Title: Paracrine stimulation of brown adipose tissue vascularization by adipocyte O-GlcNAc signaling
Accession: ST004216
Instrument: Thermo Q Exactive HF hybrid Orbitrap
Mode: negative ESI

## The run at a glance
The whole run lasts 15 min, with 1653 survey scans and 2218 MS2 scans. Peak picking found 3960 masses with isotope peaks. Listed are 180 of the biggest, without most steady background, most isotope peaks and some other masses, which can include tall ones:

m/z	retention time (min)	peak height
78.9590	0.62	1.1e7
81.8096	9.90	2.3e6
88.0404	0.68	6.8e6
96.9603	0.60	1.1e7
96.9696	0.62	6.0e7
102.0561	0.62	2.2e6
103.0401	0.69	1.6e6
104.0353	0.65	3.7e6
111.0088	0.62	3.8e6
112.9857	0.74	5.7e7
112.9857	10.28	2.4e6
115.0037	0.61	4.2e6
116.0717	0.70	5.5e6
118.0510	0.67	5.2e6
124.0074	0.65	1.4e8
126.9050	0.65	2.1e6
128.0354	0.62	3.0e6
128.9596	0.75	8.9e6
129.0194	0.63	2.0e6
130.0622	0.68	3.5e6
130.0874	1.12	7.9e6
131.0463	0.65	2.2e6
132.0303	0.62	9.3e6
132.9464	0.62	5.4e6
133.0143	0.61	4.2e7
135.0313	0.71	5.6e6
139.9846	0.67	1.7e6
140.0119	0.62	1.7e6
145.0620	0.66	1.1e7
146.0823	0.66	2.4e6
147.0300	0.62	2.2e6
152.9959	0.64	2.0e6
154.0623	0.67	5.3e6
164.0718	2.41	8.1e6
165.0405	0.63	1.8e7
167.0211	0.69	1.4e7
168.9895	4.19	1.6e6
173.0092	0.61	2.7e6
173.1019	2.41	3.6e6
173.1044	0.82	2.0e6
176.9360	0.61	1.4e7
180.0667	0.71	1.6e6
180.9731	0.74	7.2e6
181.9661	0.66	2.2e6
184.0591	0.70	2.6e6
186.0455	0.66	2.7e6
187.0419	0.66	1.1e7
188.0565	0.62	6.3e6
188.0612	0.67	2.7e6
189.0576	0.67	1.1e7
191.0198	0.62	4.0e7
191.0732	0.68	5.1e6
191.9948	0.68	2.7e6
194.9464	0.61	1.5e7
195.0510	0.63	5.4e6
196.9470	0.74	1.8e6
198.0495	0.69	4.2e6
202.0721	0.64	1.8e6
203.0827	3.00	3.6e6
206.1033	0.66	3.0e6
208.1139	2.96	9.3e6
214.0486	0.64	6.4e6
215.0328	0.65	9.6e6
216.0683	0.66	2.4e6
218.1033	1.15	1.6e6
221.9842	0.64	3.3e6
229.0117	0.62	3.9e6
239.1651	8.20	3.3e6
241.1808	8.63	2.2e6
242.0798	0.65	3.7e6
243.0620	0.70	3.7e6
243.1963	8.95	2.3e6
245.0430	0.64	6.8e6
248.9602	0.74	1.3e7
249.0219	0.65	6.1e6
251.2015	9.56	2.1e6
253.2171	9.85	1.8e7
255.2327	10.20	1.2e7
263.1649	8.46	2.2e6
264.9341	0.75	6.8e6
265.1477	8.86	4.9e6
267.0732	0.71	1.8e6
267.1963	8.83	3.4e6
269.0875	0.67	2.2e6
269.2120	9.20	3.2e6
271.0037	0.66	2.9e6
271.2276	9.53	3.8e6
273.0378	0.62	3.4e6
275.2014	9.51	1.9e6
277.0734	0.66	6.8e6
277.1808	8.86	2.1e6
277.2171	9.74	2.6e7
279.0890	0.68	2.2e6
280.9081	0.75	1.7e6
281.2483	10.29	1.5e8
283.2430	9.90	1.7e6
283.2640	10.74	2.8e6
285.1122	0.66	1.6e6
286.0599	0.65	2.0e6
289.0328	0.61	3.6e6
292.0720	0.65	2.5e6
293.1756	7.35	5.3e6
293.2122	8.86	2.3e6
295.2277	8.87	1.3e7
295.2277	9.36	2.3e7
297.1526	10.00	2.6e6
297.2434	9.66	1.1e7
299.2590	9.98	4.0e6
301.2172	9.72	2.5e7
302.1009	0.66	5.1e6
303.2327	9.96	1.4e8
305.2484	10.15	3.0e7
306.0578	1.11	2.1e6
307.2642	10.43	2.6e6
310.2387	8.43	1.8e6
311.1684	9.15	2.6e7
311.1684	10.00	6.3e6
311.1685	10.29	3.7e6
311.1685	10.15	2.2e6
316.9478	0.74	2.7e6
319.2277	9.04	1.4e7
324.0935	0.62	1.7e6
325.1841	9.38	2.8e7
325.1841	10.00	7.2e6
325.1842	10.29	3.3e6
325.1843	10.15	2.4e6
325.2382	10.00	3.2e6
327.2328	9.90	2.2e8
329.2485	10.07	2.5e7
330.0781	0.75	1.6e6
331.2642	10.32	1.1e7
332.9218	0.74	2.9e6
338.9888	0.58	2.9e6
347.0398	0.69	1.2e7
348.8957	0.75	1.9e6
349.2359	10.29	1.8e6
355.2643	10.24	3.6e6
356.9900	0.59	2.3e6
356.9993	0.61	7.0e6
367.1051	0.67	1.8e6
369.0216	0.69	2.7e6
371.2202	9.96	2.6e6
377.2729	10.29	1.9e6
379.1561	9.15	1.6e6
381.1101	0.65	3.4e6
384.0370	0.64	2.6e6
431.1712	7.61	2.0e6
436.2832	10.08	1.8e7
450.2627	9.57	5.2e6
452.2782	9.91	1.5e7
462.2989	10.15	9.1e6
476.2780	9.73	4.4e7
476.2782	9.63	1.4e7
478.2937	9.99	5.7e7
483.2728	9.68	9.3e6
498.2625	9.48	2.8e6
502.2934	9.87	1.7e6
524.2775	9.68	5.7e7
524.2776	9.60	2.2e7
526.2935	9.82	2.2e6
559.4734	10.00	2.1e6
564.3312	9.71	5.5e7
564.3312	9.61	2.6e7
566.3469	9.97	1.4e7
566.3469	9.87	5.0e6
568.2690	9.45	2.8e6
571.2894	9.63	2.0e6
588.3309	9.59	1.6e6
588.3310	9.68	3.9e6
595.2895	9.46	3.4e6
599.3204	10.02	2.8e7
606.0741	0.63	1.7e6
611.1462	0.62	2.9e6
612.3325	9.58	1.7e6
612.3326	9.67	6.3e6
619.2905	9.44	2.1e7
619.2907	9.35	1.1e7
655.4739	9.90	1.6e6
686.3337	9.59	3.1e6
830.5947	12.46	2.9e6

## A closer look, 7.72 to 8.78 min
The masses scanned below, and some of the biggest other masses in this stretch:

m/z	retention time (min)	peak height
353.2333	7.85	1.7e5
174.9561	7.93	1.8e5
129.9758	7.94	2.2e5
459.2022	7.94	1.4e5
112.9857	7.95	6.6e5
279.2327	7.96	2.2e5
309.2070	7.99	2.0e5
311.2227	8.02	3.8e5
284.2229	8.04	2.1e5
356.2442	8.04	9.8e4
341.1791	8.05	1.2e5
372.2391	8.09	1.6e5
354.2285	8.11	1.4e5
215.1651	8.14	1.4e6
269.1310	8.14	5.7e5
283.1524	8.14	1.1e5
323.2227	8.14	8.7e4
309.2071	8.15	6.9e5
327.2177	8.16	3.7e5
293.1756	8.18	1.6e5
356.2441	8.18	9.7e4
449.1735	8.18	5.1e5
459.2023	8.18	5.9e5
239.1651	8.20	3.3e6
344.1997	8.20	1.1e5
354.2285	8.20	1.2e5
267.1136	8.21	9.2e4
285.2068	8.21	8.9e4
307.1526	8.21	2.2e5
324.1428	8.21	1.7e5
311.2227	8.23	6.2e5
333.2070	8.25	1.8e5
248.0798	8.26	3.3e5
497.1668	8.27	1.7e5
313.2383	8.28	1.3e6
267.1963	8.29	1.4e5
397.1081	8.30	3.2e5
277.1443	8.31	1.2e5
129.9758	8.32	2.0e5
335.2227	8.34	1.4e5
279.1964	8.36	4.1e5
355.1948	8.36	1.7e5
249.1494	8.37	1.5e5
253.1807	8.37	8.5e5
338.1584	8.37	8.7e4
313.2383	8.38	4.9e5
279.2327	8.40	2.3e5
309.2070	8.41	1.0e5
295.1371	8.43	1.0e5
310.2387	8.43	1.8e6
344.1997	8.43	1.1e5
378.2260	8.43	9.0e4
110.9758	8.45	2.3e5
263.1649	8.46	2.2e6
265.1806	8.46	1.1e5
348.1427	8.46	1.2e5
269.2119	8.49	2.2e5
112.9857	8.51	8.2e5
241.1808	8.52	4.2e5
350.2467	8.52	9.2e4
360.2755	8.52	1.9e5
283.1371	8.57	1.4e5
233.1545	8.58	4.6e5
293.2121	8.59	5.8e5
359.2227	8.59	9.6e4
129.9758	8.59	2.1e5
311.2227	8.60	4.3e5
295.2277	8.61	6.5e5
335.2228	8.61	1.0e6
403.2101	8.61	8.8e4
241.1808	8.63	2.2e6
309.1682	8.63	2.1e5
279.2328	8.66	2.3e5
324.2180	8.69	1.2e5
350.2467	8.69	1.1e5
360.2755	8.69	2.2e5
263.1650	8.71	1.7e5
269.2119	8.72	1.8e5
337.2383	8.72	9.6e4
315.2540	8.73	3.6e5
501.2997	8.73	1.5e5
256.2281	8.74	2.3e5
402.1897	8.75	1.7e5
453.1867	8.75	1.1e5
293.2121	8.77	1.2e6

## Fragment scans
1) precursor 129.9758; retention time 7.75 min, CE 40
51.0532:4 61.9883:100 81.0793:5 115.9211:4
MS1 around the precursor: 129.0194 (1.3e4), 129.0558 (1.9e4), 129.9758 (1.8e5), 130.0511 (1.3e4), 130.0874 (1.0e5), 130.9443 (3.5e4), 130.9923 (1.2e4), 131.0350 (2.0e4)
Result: Likely inorganic or metal-containing ion. This scan alone may not settle the call.

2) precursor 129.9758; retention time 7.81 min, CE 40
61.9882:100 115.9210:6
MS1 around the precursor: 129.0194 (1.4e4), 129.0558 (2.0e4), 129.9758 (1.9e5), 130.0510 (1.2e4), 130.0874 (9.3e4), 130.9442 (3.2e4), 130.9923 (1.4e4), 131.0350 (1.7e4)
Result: Likely inorganic or metal-containing ion. This scan alone may not settle the call.

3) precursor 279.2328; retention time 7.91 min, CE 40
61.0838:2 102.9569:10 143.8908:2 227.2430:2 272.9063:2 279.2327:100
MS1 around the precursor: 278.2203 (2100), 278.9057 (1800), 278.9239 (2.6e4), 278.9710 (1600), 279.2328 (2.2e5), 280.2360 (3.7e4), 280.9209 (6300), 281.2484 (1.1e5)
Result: Ion formula probably C18H31O2-.

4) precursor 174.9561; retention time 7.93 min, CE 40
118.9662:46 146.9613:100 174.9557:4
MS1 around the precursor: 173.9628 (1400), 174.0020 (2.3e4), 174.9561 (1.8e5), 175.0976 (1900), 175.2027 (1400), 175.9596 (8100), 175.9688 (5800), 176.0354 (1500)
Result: Likely calcium adduct ion: CaC3H3O6-. This scan alone may not settle the call.

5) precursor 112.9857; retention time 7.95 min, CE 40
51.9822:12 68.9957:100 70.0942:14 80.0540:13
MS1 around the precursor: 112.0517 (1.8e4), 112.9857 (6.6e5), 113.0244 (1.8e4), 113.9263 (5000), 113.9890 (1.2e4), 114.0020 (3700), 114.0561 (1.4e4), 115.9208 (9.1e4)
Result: [M-H]- of C2HF3O2; best candidate, uncertain: Trifluoroacetic acid, O=C(O)C(F)(F)F. Likely class: Carboxylic acids and derivatives.
Assigned peaks: m/z 68.9957 CF3- loss of CO2
Possible structures for C2HF3O2 [M-H]- (probability): Trifluoroacetic acid, O=C(O)C(F)(F)F: 0.60 | 2,2-difluoro-2-hydroxyacetyl fluoride, O=C(F)C(O)(F)F: 0.12 | difluoromethyl carbonofluoridate, O=C(F)OC(F)F: 0.05 | not listed: 0.23

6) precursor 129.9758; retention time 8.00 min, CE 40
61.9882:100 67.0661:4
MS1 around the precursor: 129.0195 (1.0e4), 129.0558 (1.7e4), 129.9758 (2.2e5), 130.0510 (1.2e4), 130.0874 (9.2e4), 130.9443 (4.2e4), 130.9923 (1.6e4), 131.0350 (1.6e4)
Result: Likely inorganic or metal-containing ion. This scan alone may not settle the call.

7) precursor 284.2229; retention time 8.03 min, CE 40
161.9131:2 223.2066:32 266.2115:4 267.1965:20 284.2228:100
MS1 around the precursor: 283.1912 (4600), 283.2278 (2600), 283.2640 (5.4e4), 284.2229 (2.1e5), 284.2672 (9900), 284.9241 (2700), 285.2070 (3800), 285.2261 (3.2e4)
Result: C16H30NO3-; most likely C16H31NO3 as [M-H]-. No structure assigned. Likely class: Fatty Acyls.
Assigned peaks: m/z 284.2228 precursor | m/z 267.1965 C16H27O3- loss of NH3 | m/z 266.2115 C16H28NO2- loss of H2O | m/z 223.2066 C15H27O- loss of CH3NO2
Possible structures for C16H31NO3 [M-H]- (probability): 16-amino-16-oxohexadecanoic acid, NC(=O)CCCCCCCCCCCCCCC(=O)O (in silico): 0.16 | not listed: 0.84

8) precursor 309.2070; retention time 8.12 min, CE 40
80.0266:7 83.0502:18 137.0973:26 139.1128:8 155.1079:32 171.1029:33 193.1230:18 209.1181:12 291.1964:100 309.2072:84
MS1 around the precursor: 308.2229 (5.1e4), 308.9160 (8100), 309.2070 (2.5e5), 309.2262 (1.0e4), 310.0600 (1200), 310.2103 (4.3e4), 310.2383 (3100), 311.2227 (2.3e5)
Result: Composition C18H29O4-; not identified further. Likely class: Fatty Acyls.
Assigned peaks: m/z 309.2072 precursor | m/z 291.1964 C18H27O3- loss of H2O | m/z 209.1181 C12H17O3- | m/z 193.1230 C12H17O2- | m/z 171.1029 C9H15O3- | m/z 155.1079 C9H15O2- | m/z 139.1128 C9H15O- | m/z 137.0973 C9H13O- | m/z 83.0502 C5H7O-

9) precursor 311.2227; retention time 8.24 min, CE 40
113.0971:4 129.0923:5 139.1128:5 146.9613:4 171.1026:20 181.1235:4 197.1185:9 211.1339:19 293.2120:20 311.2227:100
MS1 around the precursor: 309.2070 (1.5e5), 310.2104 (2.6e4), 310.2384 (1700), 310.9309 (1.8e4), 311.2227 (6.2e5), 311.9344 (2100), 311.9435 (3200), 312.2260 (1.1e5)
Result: C18H31O4-; most likely C18H32O4 as [M-H]-. No structure assigned.
Assigned peaks: m/z 311.2227 precursor | m/z 293.2120 C18H29O3- loss of H2O | m/z 211.1339 C12H19O3- | m/z 197.1185 C11H17O3- | m/z 181.1235 C11H17O2- | m/z 171.1026 C9H15O3- | m/z 139.1128 C9H15O- | m/z 129.0923 C7H13O2- | m/z 113.0971 C7H13O-
Possible structures for C18H32O4 [M-H]- (probability): CCCCCC1OC1CC1OC1CCCCCCCC(=O)O: 0.16 | not listed: 0.84

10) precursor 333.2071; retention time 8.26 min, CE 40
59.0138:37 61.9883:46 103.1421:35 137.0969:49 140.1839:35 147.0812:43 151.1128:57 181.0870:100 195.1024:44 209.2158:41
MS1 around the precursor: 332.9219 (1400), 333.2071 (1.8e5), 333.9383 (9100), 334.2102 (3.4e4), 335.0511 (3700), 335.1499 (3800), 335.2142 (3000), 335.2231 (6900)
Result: Composition C20H29O4-; not identified further.
Assigned peaks: m/z 195.1024 C11H15O3- | m/z 181.0870 C10H13O3- | m/z 151.1128 C10H15O- | m/z 147.0812 C10H11O- | m/z 137.0969 C9H13O- | m/z 59.0138 C2H3O2-

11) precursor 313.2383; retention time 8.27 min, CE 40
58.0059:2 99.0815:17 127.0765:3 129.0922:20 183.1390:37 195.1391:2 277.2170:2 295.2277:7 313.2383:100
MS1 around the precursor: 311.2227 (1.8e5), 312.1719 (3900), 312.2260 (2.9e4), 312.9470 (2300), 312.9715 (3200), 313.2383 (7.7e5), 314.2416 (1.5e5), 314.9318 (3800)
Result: C18H34O4, seen as [M-H]-: FA 18:1;O2. The places of the oxygens and of any double bond are not determined. Belongs to fatty acid.
Assigned peaks: m/z 313.2383 precursor | m/z 295.2277 C18H31O3- loss of H2O | m/z 277.2170 C18H29O2- loss of 2 H2O | m/z 195.1391 C12H19O2- | m/z 183.1390 C11H19O2- | m/z 129.0922 C7H13O2- | m/z 127.0765 C7H11O2- | m/z 99.0815 C6H11O-

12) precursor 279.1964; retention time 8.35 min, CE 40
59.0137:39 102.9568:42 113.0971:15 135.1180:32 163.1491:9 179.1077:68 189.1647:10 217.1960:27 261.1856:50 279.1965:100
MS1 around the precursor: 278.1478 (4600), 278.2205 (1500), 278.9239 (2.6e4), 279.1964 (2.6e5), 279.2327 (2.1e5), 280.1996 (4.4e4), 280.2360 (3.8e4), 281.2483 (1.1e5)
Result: Lipid FA 17:3;O (C17H28O3, [M-H]-), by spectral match. Belongs to fatty acid.
Assigned peaks: m/z 279.1965 precursor | m/z 261.1856 C17H25O2- loss of H2O | m/z 217.1960 C16H25- loss of CH2O3 | m/z 189.1647 C14H21- loss of C3H6O3 | m/z 179.1077 C11H15O2- | m/z 163.1491 C12H19- | m/z 135.1180 C10H15- | m/z 113.0971 C7H13O- | m/z 59.0137 C2H3O2-

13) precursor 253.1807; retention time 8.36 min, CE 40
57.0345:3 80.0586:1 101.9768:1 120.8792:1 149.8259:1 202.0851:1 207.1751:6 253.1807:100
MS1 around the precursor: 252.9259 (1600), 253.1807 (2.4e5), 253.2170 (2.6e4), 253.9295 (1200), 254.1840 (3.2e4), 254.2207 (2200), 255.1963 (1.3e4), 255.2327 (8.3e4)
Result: Composition C15H25O3-; not identified further.
Assigned peaks: m/z 253.1807 precursor | m/z 207.1751 C14H23O- loss of CH2O2 | m/z 57.0345 C3H5O-

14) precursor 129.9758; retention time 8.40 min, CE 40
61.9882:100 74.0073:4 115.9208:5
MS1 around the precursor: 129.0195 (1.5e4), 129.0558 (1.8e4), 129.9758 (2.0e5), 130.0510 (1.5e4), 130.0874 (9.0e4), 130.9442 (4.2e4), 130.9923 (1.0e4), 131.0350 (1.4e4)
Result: Likely inorganic or metal-containing ion. This scan alone may not settle the call.

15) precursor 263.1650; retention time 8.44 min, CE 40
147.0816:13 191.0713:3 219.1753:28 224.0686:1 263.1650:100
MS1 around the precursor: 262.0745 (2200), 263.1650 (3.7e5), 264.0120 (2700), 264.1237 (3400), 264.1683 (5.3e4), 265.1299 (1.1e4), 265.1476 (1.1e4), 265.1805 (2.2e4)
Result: C16H23O3-; most likely C16H24O3 as [M-H]-. No structure assigned. Likely class: Benzene and substituted derivatives.
Assigned peaks: m/z 263.1650 precursor | m/z 219.1753 C15H23O- loss of CO2 | m/z 191.0713 C11H11O3- loss of C5H12 | m/z 147.0816 C10H11O-
Possible structures for C16H24O3 [M-H]- (probability): Cc1cc(C(C)(C)CC(C)(C)C)cc(C(=O)O)c1O: 0.13 | not listed: 0.87

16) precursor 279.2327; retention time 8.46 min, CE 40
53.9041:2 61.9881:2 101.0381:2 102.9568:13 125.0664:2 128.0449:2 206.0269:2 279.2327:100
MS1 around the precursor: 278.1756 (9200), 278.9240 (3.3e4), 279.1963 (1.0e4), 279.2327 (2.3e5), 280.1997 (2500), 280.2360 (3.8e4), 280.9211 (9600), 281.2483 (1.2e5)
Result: Ion formula probably C18H31O2-.

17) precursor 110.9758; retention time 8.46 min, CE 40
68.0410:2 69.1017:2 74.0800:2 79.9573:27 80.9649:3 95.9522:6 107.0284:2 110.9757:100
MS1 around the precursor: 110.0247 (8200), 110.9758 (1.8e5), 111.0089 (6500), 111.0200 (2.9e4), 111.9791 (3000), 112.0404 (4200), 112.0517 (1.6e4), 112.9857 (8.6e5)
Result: [M-H]- of CH4O4S; a weak lead is Methyl bisulfate, COS(=O)(=O)O or something close to it. Likely class: Organic sulfuric acids and derivatives.
Assigned peaks: m/z 110.9757 precursor | m/z 80.9649 HO3S- loss of CH2O
Possible structures for CH4O4S [M-H]- (probability): Methyl bisulfate, COS(=O)(=O)O: 0.47 | not listed: 0.53

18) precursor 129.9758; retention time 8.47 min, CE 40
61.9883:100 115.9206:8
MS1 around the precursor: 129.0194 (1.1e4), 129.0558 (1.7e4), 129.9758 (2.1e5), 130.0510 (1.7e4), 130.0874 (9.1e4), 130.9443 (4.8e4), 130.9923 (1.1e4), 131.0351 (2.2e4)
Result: Likely inorganic or metal-containing ion. This scan alone may not settle the call.

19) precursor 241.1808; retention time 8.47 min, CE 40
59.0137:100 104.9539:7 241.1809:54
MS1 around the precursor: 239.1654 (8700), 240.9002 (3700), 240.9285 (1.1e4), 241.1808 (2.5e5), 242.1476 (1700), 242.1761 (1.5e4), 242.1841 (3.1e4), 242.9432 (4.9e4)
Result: C14H25O3-; most likely C14H26O3 as [M-H]-. No structure assigned.
Assigned peaks: m/z 241.1809 precursor | m/z 59.0137 C2H3O2-

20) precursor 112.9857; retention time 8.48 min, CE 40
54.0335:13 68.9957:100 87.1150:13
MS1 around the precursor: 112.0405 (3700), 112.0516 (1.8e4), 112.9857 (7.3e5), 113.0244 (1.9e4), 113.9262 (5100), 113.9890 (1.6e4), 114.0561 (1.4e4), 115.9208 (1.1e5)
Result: [M-H]- of C2HF3O2; best candidate, uncertain: Trifluoroacetic acid, O=C(O)C(F)(F)F. Likely class: Carboxylic acids and derivatives.
Assigned peaks: m/z 68.9957 CF3- loss of CO2
Possible structures for C2HF3O2 [M-H]- (probability): Trifluoroacetic acid, O=C(O)C(F)(F)F: 0.60 | 2,2-difluoro-2-hydroxyacetyl fluoride, O=C(F)C(O)(F)F: 0.11 | 3,3,4-trifluorodioxetane, FC1OOC1(F)F: 0.05 | not listed: 0.24

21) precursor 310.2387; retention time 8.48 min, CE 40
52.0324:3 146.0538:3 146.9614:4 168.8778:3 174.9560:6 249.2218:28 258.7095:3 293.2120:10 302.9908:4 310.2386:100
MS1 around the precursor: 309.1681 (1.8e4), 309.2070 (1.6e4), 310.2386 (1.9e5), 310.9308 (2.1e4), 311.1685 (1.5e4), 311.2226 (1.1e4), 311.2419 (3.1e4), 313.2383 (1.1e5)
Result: Ion formula probably C18H32NO3-. This scan alone may not settle the call.
Assigned peaks: m/z 310.2386 precursor | m/z 293.2120 C18H29O3- loss of NH3 | m/z 249.2218 C17H29O- loss of CH3NO2

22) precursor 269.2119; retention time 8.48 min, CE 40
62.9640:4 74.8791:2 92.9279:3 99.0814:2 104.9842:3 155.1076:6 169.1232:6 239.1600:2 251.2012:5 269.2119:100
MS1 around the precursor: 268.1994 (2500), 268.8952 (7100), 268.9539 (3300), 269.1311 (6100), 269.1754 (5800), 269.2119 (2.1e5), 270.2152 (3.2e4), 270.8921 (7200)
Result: Composition C16H29O3-; not identified further.
Assigned peaks: m/z 269.2119 precursor | m/z 251.2012 C16H27O2- loss of H2O | m/z 169.1232 C10H17O2- | m/z 155.1076 C9H15O2- | m/z 99.0814 C6H11O-

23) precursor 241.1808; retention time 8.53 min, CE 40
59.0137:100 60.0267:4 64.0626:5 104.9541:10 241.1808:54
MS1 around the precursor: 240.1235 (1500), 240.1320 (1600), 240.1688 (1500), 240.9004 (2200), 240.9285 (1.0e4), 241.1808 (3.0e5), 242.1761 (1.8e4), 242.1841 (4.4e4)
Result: C14H25O3-; most likely C14H26O3 as [M-H]-. No structure assigned.
Assigned peaks: m/z 241.1808 precursor | m/z 59.0137 C2H3O2-

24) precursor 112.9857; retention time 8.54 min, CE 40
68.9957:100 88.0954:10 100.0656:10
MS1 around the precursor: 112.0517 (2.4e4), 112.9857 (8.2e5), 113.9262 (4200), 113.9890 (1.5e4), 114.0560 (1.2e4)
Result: [M-H]- of C2HF3O2; best candidate, uncertain: Trifluoroacetic acid, O=C(O)C(F)(F)F. Likely class: Carboxylic acids and derivatives.
Assigned peaks: m/z 68.9957 CF3- loss of CO2
Possible structures for C2HF3O2 [M-H]- (probability): Trifluoroacetic acid, O=C(O)C(F)(F)F: 0.60 | 2,2-difluoro-2-hydroxyacetyl fluoride, O=C(F)C(O)(F)F: 0.10 | difluoromethyl carbonofluoridate, O=C(F)OC(F)F: 0.05 | not listed: 0.25

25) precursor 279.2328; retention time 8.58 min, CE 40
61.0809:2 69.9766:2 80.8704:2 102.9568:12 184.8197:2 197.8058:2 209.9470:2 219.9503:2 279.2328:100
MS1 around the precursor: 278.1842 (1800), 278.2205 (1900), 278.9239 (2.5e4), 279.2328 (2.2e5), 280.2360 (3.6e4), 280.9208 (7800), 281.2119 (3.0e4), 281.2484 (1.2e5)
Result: Ion formula probably C18H31O2-.

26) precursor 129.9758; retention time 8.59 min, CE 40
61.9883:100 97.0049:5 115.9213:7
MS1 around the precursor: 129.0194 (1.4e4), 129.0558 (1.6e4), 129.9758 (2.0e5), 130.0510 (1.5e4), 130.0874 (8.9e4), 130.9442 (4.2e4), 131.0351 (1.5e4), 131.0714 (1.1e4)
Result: Likely inorganic or metal-containing ion. This scan alone may not settle the call.

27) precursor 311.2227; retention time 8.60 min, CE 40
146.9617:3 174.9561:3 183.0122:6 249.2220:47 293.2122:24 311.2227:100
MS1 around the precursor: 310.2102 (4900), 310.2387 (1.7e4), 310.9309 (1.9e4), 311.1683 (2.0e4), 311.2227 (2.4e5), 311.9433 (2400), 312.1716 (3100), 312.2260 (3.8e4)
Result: Composition C18H31O4-; not identified further. Another ion of the same compound would help confirm this.
Assigned peaks: m/z 311.2227 precursor | m/z 293.2122 C18H29O3- loss of H2O | m/z 249.2220 C17H29O- loss of CH2O3

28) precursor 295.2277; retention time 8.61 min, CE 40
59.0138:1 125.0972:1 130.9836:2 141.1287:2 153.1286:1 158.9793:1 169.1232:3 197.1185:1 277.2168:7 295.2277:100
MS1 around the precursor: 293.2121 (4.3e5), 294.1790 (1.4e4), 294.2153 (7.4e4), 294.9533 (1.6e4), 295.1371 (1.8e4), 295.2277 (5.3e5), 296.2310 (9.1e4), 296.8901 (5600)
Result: Probably FA 18:2;O, C18H32O3, as [M-H]-.
Assigned peaks: m/z 295.2277 precursor | m/z 277.2168 C18H29O2- loss of H2O | m/z 197.1185 C11H17O3- loss of C7H14 | m/z 169.1232 C10H17O2- | m/z 153.1286 C10H17O- | m/z 141.1287 C9H17O- | m/z 125.0972 C8H13O- | m/z 59.0138 C2H3O2-

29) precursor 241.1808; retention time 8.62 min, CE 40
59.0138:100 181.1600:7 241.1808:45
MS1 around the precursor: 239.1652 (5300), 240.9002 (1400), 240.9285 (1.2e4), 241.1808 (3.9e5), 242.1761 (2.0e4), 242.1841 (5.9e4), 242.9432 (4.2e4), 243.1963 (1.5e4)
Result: C14H25O3-; most likely C14H26O3 as [M-H]-. No structure assigned.
Assigned peaks: m/z 241.1808 precursor | m/z 181.1600 C12H21O- loss of C2H4O2 | m/z 59.0138 C2H3O2-

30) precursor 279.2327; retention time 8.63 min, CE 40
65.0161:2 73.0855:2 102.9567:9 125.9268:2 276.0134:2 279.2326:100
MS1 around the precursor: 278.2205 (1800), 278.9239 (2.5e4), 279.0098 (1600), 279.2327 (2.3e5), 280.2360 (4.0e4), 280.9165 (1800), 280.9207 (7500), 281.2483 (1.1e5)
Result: Ion formula probably C18H31O2-.

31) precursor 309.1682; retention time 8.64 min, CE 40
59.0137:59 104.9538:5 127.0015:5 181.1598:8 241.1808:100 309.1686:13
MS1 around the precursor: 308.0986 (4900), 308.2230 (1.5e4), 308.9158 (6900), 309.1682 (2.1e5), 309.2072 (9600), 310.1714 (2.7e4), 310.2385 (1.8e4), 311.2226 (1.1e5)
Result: Appears at about the same time as scan 29, and the two masses fit one molecule, C14H26O3, as [M-H]- there and [M-H+HCOONa]- here. So this ion is probably C15H26NaO5-.
Assigned peaks: m/z 309.1686 precursor | m/z 241.1808 C14H25O3- loss of CHNaO2 | m/z 181.1598 C12H21O- | m/z 127.0015 C3H4NaO4- | m/z 59.0137 C2H3O2-

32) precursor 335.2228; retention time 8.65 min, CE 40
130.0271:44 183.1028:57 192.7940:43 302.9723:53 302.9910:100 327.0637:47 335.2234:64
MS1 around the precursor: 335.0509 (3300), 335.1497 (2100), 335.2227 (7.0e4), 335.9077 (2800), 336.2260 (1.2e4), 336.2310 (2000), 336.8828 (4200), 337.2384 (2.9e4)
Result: Ion formula probably C20H31O4-. Some main peaks are unassigned, so the spectrum may be mixed.

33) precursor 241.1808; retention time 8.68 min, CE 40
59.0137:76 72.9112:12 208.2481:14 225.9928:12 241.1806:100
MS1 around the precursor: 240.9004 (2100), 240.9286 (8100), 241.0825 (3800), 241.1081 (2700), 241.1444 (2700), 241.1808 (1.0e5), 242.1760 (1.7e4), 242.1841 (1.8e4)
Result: C14H25O3-; most likely C14H26O3 as [M-H]-. No structure assigned.
Assigned peaks: m/z 241.1806 precursor | m/z 59.0137 C2H3O2-

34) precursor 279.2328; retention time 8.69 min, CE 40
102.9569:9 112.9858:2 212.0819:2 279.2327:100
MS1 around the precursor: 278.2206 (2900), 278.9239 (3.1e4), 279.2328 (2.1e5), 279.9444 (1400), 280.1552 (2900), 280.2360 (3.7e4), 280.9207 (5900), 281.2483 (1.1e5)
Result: Ion formula probably C18H31O2-. Possibly formed in the source.

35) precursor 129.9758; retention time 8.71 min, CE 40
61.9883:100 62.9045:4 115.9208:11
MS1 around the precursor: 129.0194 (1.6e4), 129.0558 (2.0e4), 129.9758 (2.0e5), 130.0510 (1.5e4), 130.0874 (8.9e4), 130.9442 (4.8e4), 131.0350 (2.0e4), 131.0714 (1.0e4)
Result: Likely inorganic or metal-containing ion. This scan alone may not settle the call.

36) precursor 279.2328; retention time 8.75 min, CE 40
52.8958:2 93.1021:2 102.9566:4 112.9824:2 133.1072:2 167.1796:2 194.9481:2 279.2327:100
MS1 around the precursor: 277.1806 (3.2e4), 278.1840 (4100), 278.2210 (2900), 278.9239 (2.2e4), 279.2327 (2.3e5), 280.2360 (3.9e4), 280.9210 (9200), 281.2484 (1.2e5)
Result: Ion formula probably C18H31O2-. Possibly formed in the source.

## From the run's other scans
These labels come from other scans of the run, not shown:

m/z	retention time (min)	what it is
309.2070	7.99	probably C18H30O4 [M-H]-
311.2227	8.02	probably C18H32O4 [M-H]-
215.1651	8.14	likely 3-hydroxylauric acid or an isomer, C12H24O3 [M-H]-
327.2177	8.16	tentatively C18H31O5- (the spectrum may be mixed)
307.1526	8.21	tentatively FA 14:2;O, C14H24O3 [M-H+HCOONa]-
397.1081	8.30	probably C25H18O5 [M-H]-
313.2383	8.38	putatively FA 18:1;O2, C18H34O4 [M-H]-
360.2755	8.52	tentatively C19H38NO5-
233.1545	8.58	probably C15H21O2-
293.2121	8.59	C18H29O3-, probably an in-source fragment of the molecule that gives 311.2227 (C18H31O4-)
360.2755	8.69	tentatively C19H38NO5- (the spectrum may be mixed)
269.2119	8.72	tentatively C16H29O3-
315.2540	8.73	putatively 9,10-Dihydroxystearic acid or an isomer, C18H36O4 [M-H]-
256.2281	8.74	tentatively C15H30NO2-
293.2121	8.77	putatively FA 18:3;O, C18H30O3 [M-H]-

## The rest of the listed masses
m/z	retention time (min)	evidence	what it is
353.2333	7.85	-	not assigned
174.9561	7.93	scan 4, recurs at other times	probably a calcium adduct ion (perhaps background, or a peak's tail)
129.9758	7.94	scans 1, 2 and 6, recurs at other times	probably an inorganic or metal-containing ion (perhaps background, or a peak's tail)
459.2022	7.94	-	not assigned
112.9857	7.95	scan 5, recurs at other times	tentatively Trifluoroacetic acid, C2HF3O2 [M-H]-, usually a lab contaminant (perhaps background, or a peak's tail)
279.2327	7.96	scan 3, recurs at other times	tentatively C18H31O2- (perhaps background, or a peak's tail)
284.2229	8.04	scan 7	probably C16H31NO3 [M-H]-
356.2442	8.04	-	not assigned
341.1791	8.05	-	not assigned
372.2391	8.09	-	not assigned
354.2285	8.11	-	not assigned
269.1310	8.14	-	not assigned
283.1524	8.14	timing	probably [M-H+HCOONa]- of the molecule that gives 215.1651 (likely 3-hydroxylauric acid or an isomer)
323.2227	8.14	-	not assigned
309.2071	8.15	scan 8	C18H29O4-
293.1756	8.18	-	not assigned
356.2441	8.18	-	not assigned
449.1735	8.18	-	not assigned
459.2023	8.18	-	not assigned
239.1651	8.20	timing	probably [M-H]- of the molecule that gives 307.1526 (tentatively FA 14:2;O)
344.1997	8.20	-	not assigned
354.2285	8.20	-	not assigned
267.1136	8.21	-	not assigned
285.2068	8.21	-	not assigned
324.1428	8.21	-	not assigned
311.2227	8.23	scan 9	probably C18H32O4 [M-H]-
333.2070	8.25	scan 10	C20H29O4-
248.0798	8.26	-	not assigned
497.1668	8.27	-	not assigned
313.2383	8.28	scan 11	putatively FA 18:1;O2, C18H34O4 [M-H]-
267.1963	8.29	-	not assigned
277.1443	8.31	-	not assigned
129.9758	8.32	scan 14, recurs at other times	probably an inorganic or metal-containing ion (perhaps background, or a peak's tail)
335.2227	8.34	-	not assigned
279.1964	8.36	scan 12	putatively FA 17:3;O, C17H28O3 [M-H]-
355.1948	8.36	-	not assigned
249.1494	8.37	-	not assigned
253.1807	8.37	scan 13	C15H25O3-
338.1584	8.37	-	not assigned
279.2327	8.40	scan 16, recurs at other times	tentatively C18H31O2- (perhaps background, or a peak's tail)
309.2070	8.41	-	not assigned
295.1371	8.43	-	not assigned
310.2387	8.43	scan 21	tentatively C18H32NO3-
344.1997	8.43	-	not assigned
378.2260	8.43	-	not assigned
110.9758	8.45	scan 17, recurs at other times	tentatively Methyl bisulfate or an isomer, CH4O4S [M-H]- (perhaps background, or a peak's tail)
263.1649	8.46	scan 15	probably C16H24O3 [M-H]-
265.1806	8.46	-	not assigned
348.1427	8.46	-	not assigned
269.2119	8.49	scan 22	C16H29O3-
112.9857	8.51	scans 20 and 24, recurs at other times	tentatively Trifluoroacetic acid, C2HF3O2 [M-H]-, usually a lab contaminant (perhaps background, or a peak's tail)
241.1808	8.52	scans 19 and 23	probably C14H26O3 [M-H]-
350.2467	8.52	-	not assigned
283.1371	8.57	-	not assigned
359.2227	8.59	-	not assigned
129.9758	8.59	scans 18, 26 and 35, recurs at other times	probably an inorganic or metal-containing ion (perhaps background, or a peak's tail)
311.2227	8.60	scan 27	probably C18H31O4-
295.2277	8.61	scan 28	likely FA 18:2;O, C18H32O3 [M-H]-
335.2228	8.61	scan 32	tentatively C20H31O4- (the spectrum may be mixed)
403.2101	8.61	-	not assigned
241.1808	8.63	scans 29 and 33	probably C14H26O3 [M-H]-
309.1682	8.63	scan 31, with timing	probably [M-H+HCOONa]- of the molecule that gives 241.1808 (C14H26O3)
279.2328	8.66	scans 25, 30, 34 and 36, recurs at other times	tentatively C18H31O2- (perhaps background, or a peak's tail)
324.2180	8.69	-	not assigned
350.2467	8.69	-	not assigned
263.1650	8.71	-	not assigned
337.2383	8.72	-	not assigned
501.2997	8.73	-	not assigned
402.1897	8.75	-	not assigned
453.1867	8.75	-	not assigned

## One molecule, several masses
- At 8.14 min, 2 masses probably come from one molecule, likely 3-hydroxylauric acid or an isomer (C12H24O3): 215.1651 [M-H]- and 283.1524 [M-H+HCOONa]-.
- At 8.21 min, 2 masses probably come from one molecule, tentatively FA 14:2;O (C14H24O3): 307.1526 [M-H+HCOONa]- and 239.1651 [M-H]-.
- At 8.63 min, 2 masses probably come from one molecule, C14H26O3: 241.1808 [M-H]- and 309.1682 [M-H+HCOONa]-.